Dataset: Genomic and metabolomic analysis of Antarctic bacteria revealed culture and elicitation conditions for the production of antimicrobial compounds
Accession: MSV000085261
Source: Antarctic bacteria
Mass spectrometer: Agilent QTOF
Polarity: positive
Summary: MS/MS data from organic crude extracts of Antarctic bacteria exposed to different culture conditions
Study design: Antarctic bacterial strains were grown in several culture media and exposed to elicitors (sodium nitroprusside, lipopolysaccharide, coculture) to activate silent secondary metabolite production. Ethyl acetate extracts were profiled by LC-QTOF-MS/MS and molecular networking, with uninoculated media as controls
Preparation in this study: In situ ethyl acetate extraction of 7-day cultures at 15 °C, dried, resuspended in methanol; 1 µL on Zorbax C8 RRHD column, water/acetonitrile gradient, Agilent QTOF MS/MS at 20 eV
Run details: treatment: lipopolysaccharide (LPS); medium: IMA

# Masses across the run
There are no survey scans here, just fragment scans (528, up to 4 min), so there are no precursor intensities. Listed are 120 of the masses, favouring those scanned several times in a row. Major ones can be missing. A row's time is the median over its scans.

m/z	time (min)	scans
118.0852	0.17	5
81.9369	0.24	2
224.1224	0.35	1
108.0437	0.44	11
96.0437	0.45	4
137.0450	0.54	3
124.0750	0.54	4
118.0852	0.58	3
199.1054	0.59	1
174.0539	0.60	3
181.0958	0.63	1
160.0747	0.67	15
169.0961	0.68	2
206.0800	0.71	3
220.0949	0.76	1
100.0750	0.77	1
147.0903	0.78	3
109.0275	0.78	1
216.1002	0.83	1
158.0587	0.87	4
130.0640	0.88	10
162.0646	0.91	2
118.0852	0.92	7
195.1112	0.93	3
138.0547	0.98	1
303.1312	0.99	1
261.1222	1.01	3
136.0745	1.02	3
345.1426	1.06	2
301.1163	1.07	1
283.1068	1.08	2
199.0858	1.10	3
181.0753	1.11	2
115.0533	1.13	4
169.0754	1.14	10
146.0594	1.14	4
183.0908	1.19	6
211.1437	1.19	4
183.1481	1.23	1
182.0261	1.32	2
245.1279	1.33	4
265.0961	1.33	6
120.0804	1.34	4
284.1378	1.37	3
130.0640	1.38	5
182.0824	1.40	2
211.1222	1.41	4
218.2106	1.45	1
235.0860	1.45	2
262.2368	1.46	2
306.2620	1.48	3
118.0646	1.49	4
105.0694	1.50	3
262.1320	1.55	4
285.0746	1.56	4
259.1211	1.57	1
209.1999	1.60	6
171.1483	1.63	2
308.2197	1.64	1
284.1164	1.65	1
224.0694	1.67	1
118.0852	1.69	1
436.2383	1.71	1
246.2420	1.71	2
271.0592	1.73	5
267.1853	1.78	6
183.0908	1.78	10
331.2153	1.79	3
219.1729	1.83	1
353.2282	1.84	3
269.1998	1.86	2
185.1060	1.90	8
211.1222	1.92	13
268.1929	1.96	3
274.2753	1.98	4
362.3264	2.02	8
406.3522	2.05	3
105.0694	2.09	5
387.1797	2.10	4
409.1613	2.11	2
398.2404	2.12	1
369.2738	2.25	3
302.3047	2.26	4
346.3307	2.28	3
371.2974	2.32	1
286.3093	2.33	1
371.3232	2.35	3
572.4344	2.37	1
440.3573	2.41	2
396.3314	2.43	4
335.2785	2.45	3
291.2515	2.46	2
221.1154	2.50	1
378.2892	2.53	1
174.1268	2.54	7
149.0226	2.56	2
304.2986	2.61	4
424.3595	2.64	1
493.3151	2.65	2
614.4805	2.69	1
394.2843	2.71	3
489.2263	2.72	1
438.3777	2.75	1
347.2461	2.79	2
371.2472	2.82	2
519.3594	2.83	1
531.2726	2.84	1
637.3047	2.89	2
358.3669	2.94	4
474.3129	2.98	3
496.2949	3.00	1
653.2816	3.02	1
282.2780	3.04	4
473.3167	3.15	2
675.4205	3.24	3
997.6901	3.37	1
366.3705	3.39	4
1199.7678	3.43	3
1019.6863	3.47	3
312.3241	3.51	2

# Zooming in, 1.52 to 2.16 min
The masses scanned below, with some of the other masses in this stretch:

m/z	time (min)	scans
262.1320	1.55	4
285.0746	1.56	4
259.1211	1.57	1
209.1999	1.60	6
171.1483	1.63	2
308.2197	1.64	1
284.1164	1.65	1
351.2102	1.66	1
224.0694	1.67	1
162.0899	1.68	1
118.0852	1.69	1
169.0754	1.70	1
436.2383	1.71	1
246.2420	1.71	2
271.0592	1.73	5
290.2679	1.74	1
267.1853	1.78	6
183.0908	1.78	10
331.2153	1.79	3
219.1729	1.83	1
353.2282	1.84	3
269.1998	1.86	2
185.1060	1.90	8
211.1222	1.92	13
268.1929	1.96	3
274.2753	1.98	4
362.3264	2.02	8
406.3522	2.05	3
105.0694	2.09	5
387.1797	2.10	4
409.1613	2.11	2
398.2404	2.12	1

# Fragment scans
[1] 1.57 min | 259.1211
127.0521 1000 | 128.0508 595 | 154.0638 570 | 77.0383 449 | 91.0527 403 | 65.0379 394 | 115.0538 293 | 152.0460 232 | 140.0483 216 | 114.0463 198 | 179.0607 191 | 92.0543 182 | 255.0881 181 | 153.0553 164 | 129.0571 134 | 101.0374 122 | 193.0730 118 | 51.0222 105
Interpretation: Likely formula C18H14N2 ([M+H]+, ion C18H15N2+).
Structure candidates for C18H14N2 [M+H]+, most likely first: 1-benzyl-9H-pyrido[3,4-b]indole, c1ccc(Cc2nccc3c2[nH]c2ccccc23)cc1, p=0.09 | Marinoquinoline C, c1ccc(Cc2nc3ccccc3c3cc[nH]c23)cc1, p=0.04 | not listed, p=0.87
Peak formulas, by exact mass: 51.0222 = C4H3+ | 65.0379 = C5H5+ (C13H10N2 lost) | 77.0383 = C6H5+ (C12H10N2 lost) | 91.0527 = C7H7+ (C11H8N2 lost) | 101.0374 = C8H5+ (C10H10N2 lost) | 115.0538 = C9H7+ (C9H8N2 lost) | 140.0483 = C10H6N+ (C8H9N lost) | 154.0638 = C11H8N+ (C7H7N lost) | 179.0607 = C12H7N2+ (C6H8 lost)

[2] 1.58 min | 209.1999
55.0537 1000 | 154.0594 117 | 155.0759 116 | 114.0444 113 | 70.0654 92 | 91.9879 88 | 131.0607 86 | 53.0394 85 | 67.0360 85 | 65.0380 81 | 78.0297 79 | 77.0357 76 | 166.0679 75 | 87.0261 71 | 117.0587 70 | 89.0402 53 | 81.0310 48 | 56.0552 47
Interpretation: The ion is C13H25N2+. A better scan would help confirm this.
Structure candidates for C13H24N2 [M+H]+, most likely first: N,N'-dicyclohexylmethanimidamide, C(=NC1CCCCC1)NC1CCCCC1, p=0.13 | not listed, p=0.87
Peak formulas, by exact mass: 53.0394 = C4H5+ (C9H20N2 lost) | 55.0537 = C4H7+ (C9H18N2 lost) | 65.0380 = C5H5+ (C8H20N2 lost) | 70.0654 = C4H8N+ (C9H17N lost)

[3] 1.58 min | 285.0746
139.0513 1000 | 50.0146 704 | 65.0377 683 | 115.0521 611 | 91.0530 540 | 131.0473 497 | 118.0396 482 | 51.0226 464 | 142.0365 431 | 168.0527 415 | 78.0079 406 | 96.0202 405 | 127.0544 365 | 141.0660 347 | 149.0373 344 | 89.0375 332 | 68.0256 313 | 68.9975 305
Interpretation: Likely formula C16H12O5 ([M+H]+, ion C16H13O5+).

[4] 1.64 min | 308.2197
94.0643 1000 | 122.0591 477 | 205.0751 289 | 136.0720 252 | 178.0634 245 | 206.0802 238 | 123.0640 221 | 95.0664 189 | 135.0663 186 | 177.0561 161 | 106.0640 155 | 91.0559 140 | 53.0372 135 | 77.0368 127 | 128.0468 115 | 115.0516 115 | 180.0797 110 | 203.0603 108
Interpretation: Ion formula probably C18H30NO3+. A better scan would help confirm this.
Structure candidates for C18H29NO3 [M+H]+, most likely first: Betaxolol, CC(C)NCC(O)COc1ccc(CCOCC2CC2)cc1, p=0.25 | not listed, p=0.75
Peak formulas, by exact mass: 53.0372 = C4H5+ | 77.0368 = C6H5+ | 94.0643 = C6H8N+ | 106.0640 = C7H8N+ | 122.0591 = C7H8NO+ (C11H22O2 lost)

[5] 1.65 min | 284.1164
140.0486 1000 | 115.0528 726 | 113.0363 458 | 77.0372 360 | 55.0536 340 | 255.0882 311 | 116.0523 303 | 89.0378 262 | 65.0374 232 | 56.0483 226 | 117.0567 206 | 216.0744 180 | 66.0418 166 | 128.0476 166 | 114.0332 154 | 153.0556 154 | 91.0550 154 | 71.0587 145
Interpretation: Likely formula C19H13N3 ([M+H]+, ion C19H14N3+).
Structure candidates for C19H13N3 [M+H]+, most likely first: Eudistomin U, c1ccc2c(-c3nccc4c3[nH]c3ccccc34)c[nH]c2c1, p=0.11 | Marinoquinoline E, c1ccc2c(c1)nc(-c1c[nH]c3ccccc13)c1[nH]ccc12, p=0.10 | not listed, p=0.79
Peak formulas, by exact mass: 56.0483 = C3H6N+ | 65.0374 = C5H5+ | 77.0372 = C6H5+ | 89.0378 = C7H5+ (C12H9N3 lost) | 91.0550 = C7H7+ (C12H7N3 lost) | 115.0528 = C9H7+ (C10H7N3 lost) | 128.0476 = C9H6N+ (C10H8N2 lost) | 140.0486 = C10H6N+ (C9H8N2 lost) | 255.0882 = C18H11N2+ (CH3N lost)

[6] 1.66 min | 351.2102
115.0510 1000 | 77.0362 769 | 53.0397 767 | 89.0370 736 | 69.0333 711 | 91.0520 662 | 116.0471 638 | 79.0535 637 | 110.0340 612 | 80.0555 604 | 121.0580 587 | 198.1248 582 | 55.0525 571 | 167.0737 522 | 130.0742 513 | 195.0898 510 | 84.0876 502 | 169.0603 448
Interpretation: Fragments with one fitting formula: 55.0525 C4H7+, 53.0397 C4H5+.

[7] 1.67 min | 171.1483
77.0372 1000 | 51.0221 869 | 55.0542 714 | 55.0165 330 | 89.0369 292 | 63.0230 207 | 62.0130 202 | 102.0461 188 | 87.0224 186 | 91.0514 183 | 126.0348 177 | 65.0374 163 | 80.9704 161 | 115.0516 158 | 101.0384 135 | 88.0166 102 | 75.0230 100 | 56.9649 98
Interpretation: Likely formula C9H18N2O ([M+H]+, ion C9H19N2O+).
Peak formulas, by exact mass: 51.0221 = C4H3+ | 55.0165 = C3H3O+ (C6H16N2 lost) | 55.0542 = C4H7+ (C5H12N2O lost) | 63.0230 = C5H3+ | 65.0374 = C5H5+ | 77.0372 = C6H5+ | 89.0369 = C7H5+

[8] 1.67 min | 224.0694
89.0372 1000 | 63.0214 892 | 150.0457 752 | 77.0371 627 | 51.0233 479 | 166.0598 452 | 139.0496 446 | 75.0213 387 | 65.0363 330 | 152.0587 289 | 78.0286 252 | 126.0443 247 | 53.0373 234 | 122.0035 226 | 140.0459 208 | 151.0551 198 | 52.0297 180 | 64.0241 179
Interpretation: Ion formula probably C14H10NO2+.
Structure candidates for C14H9NO2 [M+H]+, most likely first: 4-(2-formylphenoxy)benzonitrile, N#Cc1ccc(Oc2ccccc2C=O)cc1, p=0.14 | not listed, p=0.86
Peak formulas, by exact mass: 51.0233 = C4H3+ (C10H7NO2 lost) | 53.0373 = C4H5+ (C10H5NO2 lost) | 63.0214 = C5H3+ (C9H7NO2 lost) | 77.0371 = C6H5+ (C8H5NO2 lost) | 89.0372 = C7H5+ (C7H5NO2 lost) | 151.0551 = C12H7+ (C2H3NO2 lost)

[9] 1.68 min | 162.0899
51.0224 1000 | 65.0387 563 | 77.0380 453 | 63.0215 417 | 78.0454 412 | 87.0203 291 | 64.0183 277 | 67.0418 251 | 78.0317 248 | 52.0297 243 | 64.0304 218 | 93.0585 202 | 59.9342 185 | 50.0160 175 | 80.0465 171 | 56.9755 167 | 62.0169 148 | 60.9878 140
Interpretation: Likely formula C10H11NO ([M+H]+, ion C10H12NO+).
Peak formulas, by exact mass: 51.0224 = C4H3+ (C6H9NO lost) | 63.0215 = C5H3+ (C5H9NO lost) | 64.0183 = C4H2N+ (C6H10O lost) | 65.0387 = C5H5+ (C5H7NO lost) | 77.0380 = C6H5+ (C4H7NO lost)

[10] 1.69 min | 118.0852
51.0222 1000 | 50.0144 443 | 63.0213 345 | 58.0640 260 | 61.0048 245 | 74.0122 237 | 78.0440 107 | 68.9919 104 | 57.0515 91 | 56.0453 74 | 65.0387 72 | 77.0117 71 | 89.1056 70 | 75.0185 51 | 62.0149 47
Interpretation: Ion formula probably C5H12NO2+.
Peak formulas, by exact mass: 51.0222 = C4H3+ | 58.0640 = C3H8N+ (C2H4O2 lost) | 65.0387 = C5H5+ (2 H2O + NH3 lost)

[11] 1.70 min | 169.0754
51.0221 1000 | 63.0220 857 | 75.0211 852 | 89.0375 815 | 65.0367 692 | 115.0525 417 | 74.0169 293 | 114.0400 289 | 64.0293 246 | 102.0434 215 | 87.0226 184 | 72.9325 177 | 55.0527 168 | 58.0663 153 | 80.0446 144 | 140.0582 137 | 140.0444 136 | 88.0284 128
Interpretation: [M+H]+ of C11H8N2; best candidate, uncertain: Norharman, c1ccc2c(c1)[nH]c1cnccc12.
Structure candidates for C11H8N2 [M+H]+, most likely first: Norharman, c1ccc2c(c1)[nH]c1cnccc12, p=0.51 | C1=Cc2c[nH]c3cccc(c23)C=N1, p=0.04 | not listed, p=0.45
Peak formulas, by exact mass: 51.0221 = C4H3+ (C7H6N2 lost) | 63.0220 = C5H3+ (C6H6N2 lost) | 65.0367 = C5H5+ (C6H4N2 lost) | 89.0375 = C7H5+ (C4H4N2 lost) | 115.0525 = C9H7+ (C2H2N2 lost)

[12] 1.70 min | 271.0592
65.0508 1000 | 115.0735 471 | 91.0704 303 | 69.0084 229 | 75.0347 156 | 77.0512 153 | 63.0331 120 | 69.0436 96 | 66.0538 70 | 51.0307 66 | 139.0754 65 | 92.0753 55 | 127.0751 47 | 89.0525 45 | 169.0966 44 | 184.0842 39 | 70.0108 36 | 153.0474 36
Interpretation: The ion is C15H11O5+. A better scan would help confirm this. Much of the strong signal is not assigned to this ion.

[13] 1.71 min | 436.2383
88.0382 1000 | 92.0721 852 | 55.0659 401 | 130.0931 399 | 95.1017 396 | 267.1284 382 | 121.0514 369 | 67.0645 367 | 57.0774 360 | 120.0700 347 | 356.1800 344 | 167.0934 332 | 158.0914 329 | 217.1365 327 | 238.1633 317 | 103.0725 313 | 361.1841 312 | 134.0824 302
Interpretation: Fragments with one fitting formula: 88.0382 C3H6NO2+.

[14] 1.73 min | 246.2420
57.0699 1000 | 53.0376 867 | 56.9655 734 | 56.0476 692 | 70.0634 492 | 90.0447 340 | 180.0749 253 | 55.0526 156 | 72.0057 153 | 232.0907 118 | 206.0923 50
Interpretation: Ion formula probably C14H32NO2+. Likely class: Fatty Acyls.
Peak formulas, by exact mass: 53.0376 = C4H5+ | 55.0526 = C4H7+ | 57.0699 = C4H9+ (C10H23NO2 lost) | 70.0634 = C4H8N+

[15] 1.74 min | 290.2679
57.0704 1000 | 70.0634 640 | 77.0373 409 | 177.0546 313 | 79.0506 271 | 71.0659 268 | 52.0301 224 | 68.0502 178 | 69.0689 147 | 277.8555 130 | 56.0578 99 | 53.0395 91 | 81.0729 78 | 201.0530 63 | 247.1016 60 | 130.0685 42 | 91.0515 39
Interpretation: Ion formula probably C16H36NO3+.
Structure candidates for C16H32O3 [M+NH4]+, most likely first: 16-hydroxypalmitic acid, O=C(O)CCCCCCCCCCCCCCCO, p=0.13 | not listed, p=0.87
Peak formulas, by exact mass: 53.0395 = C4H5+ | 57.0704 = C4H9+ | 68.0502 = C4H6N+ | 69.0689 = C5H9+ | 70.0634 = C4H8N+ | 77.0373 = C6H5+

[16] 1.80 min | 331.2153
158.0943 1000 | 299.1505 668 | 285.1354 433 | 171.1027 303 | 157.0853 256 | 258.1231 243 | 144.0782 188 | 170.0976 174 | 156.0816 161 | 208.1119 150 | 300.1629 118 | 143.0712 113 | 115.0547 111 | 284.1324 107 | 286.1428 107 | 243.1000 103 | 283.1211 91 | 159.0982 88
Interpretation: [M]+ of C23H27N2; best candidate, uncertain: CN1C(=CC2=[N+](C)c3ccccc3C2(C)C)C(C)(C)c2ccccc21.

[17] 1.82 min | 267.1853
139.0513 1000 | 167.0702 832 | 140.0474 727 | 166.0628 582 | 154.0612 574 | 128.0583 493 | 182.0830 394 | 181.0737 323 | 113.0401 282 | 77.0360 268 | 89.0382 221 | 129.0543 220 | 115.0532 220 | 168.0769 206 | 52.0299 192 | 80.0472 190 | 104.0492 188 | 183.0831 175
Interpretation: Probably not a sample metabolite as such: calcium adduct ion, CaC14H29NO+.

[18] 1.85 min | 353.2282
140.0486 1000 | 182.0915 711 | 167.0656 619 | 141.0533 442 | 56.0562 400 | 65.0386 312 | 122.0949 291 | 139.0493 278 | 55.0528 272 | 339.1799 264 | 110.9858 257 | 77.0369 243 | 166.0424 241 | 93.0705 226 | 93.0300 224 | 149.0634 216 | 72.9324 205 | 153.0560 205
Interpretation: Ion formula probably C20H33O5+. A better scan would help confirm this. Much of the strong signal is not assigned to this ion.

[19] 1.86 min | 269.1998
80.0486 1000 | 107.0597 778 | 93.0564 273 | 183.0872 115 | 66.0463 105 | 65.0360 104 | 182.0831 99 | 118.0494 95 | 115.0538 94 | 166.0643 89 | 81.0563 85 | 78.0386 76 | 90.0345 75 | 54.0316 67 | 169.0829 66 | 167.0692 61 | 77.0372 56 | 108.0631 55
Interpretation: Likely 6PPD, CC(C)CC(C)Nc1ccc(Nc2ccccc2)cc1 (C18H24N2, [M+H]+). Likely class: Organonitrogen compounds.
Structure candidates for C18H24N2 [M+H]+, most likely first: 6PPD, CC(C)CC(C)Nc1ccc(Nc2ccccc2)cc1, p=0.88 | 4-N-hexan-2-yl-1-N-phenylbenzene-1,4-diamine, CCCCC(C)Nc1ccc(Nc2ccccc2)cc1, p=0.04 | not listed, p=0.08
Peak formulas, by exact mass: 77.0372 = C6H5+ phenyl | 80.0486 = C5H6N+ (C13H19N lost) | 90.0345 = C6H4N+ (C12H21N lost) | 107.0597 = C6H7N2+ (C12H18 lost) | 115.0538 = C9H7+ (C9H18N2 lost)

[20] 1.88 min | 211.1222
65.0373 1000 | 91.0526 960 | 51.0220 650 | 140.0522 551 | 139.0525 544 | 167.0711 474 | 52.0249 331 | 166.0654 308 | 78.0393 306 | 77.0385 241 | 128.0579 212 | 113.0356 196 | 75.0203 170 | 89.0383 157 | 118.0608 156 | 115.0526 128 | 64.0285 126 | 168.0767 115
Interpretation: Likely formula C14H14N2 ([M+H]+, ion C14H15N2+).
Peak formulas, by exact mass: 51.0220 = C4H3+ (C10H12N2 lost) | 65.0373 = C5H5+ (C9H10N2 lost) | 77.0385 = C6H5+ (C8H10N2 lost) | 89.0383 = C7H5+ (C7H10N2 lost) | 91.0526 = C7H7+ (C7H8N2 lost) | 115.0526 = C9H7+ (C5H8N2 lost) | 139.0525 = C11H7+ (C3H8N2 lost) | 166.0654 = C12H8N+ (C2H7N lost)

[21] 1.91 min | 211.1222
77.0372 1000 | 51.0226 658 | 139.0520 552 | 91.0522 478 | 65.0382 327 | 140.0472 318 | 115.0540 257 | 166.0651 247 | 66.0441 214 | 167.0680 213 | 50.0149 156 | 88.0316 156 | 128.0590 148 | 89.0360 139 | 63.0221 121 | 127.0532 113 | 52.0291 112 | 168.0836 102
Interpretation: Likely formula C14H14N2 ([M+H]+, ion C14H15N2+).
Structure candidates for C14H14N2 [M+H]+, most likely first: N,N-diphenylaziridin-1-amine, c1ccc(N(c2ccccc2)N2CC2)cc1, p=0.07 | 2-ethenyl-1,1-diphenylhydrazine, C=CNN(c1ccccc1)c1ccccc1, p=0.05 | not listed, p=0.88
Peak formulas, by exact mass: 51.0226 = C4H3+ (C10H12N2 lost) | 63.0221 = C5H3+ (C9H12N2 lost) | 65.0382 = C5H5+ (C9H10N2 lost) | 77.0372 = C6H5+ (C8H10N2 lost) | 115.0540 = C9H7+ (C5H8N2 lost) | 127.0532 = C10H7+ (C4H8N2 lost) | 166.0651 = C12H8N+ (C2H7N lost)

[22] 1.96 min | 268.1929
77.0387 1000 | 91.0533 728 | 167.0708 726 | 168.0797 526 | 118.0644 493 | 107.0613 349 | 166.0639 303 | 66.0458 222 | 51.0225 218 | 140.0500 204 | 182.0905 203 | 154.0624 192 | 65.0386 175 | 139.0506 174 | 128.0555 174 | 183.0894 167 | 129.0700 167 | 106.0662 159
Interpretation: Fragments with one fitting formula: 77.0387 C6H5+, 65.0386 C5H5+.

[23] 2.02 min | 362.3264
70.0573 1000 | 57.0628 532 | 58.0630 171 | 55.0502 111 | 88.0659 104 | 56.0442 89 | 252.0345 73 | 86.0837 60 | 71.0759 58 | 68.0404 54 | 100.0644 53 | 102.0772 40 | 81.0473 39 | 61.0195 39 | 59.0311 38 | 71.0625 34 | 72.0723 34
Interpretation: Ion formula probably C20H44NO4+. A better scan would help confirm this. Much of the strong signal is not assigned to this ion.

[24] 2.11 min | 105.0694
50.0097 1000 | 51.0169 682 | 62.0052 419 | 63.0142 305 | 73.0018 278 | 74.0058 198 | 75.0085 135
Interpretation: The ion is C8H9+. Much of the strong signal is not assigned to this ion.

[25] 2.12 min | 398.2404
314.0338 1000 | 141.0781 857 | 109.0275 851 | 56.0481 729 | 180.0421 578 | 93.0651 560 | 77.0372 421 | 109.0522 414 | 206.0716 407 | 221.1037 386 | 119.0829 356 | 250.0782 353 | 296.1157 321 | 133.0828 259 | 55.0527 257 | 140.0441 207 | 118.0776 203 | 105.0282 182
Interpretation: Likely formula C21H33N3O3 ([M+Na]+, ion C21H33N3NaO3+). Another ion of the same compound would help confirm this.
Peak formulas, by exact mass: 55.0527 = C4H7+ | 56.0481 = C3H6N+ | 93.0651 = C2H9N2O2+ | 105.0282 = C2H5N2O3+ | 109.0275 = C6H5O2+ | 221.1037 = C13H14N2Na+ (C8H19NO3 lost)

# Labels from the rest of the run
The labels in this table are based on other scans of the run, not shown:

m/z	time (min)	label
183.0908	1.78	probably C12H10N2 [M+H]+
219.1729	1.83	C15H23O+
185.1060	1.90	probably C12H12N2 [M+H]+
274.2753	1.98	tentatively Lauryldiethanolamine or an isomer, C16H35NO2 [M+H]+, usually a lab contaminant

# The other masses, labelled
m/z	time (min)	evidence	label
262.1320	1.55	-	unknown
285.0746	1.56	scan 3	probably C16H12O5 [M+H]+
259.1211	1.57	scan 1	probably C18H14N2 [M+H]+
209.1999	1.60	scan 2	probably C13H25N2+
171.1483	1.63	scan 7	probably C9H18N2O [M+H]+
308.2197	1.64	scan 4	tentatively C18H30NO3+
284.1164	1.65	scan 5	probably C19H13N3 [M+H]+
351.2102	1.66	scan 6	unknown
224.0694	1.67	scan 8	tentatively C14H10NO2+
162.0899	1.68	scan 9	probably C10H11NO [M+H]+
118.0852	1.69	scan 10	tentatively C5H12NO2+
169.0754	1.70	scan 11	tentatively Norharman, C11H8N2 [M+H]+
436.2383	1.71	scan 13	unknown
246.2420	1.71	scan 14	tentatively C14H32NO2+
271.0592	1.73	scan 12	probably C15H11O5+ (the spectrum may be mixed)
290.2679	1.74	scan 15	tentatively C16H36NO3+
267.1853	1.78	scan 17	probably a calcium adduct ion
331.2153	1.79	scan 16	tentatively CN1C(=CC2=[N+](C)c3ccccc3C2(C)C)C(C)(C)c2ccccc21, C23H27N2 [M]+, usually a lab contaminant
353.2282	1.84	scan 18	tentatively C20H33O5+ (the spectrum may be mixed)
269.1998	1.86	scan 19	likely 6PPD, C18H24N2 [M+H]+, usually a lab contaminant
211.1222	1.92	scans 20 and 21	probably C14H14N2 [M+H]+
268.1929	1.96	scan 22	unknown
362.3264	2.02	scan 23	tentatively C20H44NO4+ (the spectrum may be mixed)
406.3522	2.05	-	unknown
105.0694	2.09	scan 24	probably C8H9+ (the spectrum may be mixed)
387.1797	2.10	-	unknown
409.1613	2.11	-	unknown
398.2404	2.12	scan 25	probably C21H33N3O3 [M+Na]+